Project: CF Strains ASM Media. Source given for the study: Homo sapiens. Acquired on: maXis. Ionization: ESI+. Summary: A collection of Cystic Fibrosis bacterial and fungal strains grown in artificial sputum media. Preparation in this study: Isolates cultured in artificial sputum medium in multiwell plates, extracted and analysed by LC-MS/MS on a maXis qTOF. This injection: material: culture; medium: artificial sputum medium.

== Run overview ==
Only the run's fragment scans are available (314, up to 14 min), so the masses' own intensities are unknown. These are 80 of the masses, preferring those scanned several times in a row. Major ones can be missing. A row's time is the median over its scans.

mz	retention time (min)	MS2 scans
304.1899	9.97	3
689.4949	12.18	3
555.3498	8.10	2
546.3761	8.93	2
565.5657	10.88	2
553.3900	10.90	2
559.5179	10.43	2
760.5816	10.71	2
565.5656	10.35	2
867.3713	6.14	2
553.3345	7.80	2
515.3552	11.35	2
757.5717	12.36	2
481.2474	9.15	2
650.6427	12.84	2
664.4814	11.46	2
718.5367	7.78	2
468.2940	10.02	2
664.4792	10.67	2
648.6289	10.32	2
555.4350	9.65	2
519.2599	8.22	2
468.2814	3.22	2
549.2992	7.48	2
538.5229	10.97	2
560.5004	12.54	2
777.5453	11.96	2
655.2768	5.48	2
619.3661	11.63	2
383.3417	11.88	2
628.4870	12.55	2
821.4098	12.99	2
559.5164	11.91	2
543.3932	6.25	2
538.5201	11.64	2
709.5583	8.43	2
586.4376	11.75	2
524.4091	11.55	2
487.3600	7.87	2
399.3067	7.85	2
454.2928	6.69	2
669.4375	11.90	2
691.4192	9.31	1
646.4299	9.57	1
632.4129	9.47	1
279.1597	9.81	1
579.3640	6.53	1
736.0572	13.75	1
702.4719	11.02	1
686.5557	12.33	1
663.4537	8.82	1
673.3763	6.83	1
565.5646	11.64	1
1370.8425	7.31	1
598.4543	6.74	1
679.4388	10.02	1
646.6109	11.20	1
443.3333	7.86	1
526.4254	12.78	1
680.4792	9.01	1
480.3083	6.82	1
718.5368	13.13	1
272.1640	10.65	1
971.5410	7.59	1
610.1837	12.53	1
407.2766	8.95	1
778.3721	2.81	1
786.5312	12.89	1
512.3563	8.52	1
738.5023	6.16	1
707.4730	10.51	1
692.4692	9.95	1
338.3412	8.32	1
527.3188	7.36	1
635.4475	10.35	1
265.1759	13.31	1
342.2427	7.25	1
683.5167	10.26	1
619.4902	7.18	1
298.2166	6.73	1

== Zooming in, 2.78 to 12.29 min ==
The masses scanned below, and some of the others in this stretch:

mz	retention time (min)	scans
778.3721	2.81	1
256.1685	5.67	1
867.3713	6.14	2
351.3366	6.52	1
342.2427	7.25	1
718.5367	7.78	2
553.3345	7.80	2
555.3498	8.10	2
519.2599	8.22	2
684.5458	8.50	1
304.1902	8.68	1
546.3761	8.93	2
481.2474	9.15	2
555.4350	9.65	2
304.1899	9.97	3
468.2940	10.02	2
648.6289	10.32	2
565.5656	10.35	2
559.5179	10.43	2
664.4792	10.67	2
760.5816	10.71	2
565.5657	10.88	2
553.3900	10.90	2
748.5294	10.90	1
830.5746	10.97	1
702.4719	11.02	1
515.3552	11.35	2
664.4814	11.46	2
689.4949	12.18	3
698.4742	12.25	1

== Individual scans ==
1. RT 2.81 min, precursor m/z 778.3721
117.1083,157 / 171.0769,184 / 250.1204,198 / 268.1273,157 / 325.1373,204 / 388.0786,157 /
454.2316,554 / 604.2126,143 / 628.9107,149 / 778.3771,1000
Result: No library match. No confident formula.

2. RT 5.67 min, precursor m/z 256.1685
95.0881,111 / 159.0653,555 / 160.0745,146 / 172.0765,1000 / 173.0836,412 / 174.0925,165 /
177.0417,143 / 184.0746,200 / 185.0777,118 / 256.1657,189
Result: Composition C17H22NO+; not identified further. Class: Quinolines and derivatives.
Peak formulas, by exact mass: 160.0745: C10H10NO+ loss of C7H12; 172.0765: C11H10NO+ loss of C6H12; 174.0925: C11H12NO+ loss of C6H10; 184.0746: C12H10NO+ loss of C5H12

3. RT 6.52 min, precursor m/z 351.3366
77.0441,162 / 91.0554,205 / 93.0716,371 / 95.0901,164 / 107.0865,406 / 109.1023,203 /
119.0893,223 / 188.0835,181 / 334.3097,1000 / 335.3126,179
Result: Tentatively the lipid FA 18:2 amide of putrescine (C22H42N2O, [M+H]+). Some main peaks are unassigned, so the spectrum may be mixed.

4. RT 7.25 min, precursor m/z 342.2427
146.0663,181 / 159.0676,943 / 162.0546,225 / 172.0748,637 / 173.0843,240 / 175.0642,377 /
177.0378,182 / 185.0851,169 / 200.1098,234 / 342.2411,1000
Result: Composition C22H32NO2+; not identified further.
Peak formulas, by exact mass: 162.0546: C9H8NO2+; 172.0748: C11H10NO+; 342.2411: precursor

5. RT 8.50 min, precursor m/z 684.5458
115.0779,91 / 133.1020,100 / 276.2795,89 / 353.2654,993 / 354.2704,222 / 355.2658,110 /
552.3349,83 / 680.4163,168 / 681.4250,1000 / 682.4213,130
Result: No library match. No confident formula. Fragments with one fitting formula: 133.1020 C10H13+.

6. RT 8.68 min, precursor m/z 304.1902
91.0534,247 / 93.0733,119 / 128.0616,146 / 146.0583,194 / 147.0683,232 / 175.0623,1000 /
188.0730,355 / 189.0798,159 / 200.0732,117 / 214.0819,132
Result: Composition C18H26NO3+; not identified further. Class: Quinolines and derivatives.
Peak formulas, by exact mass: 91.0534: C7H7+

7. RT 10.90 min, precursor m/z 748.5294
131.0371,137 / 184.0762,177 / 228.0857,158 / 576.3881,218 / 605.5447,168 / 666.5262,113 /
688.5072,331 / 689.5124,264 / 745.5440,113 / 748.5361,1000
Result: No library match. No confident formula. Mass differences fit C2H4O2 to 688.5072.

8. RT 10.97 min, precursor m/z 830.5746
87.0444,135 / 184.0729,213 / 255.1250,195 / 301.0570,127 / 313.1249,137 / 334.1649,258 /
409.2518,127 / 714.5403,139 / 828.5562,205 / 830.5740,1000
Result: phosphatidylcholine; PC 40:8; C48H80NO8P; [M+H]+.
Peak formulas, by exact mass: 87.0444: C4H7O2+; 184.0729: C5H15NO4P+; 313.1249: C22H17O2+; 830.5740: precursor

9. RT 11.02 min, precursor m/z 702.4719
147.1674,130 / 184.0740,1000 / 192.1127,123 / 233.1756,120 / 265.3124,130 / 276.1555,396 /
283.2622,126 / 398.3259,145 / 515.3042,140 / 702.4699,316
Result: Tentatively the lipid PS 31:1 (C37H70NO10P, [M+H-H2O]+).
Peak formulas, by exact mass: 184.0740: C5H15NO4P+; 233.1756: C12H25O4+; 283.2622: C18H35O2+; 398.3259: C23H44NO4+; 702.4699: precursor

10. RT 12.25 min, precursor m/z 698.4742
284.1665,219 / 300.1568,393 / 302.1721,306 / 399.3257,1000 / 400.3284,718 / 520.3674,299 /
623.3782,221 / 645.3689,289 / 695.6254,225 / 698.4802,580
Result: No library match. No confident formula.

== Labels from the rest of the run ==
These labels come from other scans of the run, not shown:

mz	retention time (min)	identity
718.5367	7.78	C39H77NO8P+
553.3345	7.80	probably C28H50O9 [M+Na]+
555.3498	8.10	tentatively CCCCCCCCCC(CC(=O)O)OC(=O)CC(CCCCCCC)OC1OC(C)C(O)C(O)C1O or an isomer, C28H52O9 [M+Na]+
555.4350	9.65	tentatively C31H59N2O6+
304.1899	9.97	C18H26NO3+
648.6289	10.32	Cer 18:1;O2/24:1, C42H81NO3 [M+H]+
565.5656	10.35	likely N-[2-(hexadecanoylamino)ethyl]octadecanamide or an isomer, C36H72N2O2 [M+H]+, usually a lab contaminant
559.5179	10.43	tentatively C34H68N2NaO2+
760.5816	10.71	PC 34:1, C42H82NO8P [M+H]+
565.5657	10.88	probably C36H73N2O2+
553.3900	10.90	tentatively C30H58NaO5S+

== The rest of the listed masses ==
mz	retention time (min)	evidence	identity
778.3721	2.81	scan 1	no label
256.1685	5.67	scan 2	C17H22NO+
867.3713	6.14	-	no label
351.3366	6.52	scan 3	tentatively FA 18:2 amide of putrescine, C22H42N2O [M+H]+ (the spectrum may be mixed)
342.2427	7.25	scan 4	C22H32NO2+
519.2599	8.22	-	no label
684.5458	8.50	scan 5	no label
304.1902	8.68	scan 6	C18H26NO3+
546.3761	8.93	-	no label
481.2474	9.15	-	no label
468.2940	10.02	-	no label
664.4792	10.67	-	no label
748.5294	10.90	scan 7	no label
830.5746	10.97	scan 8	PC 40:8, C48H80NO8P [M+H]+
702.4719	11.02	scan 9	tentatively PS 31:1, C37H70NO10P [M+H-H2O]+
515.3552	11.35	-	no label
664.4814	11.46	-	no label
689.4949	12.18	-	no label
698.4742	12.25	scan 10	no label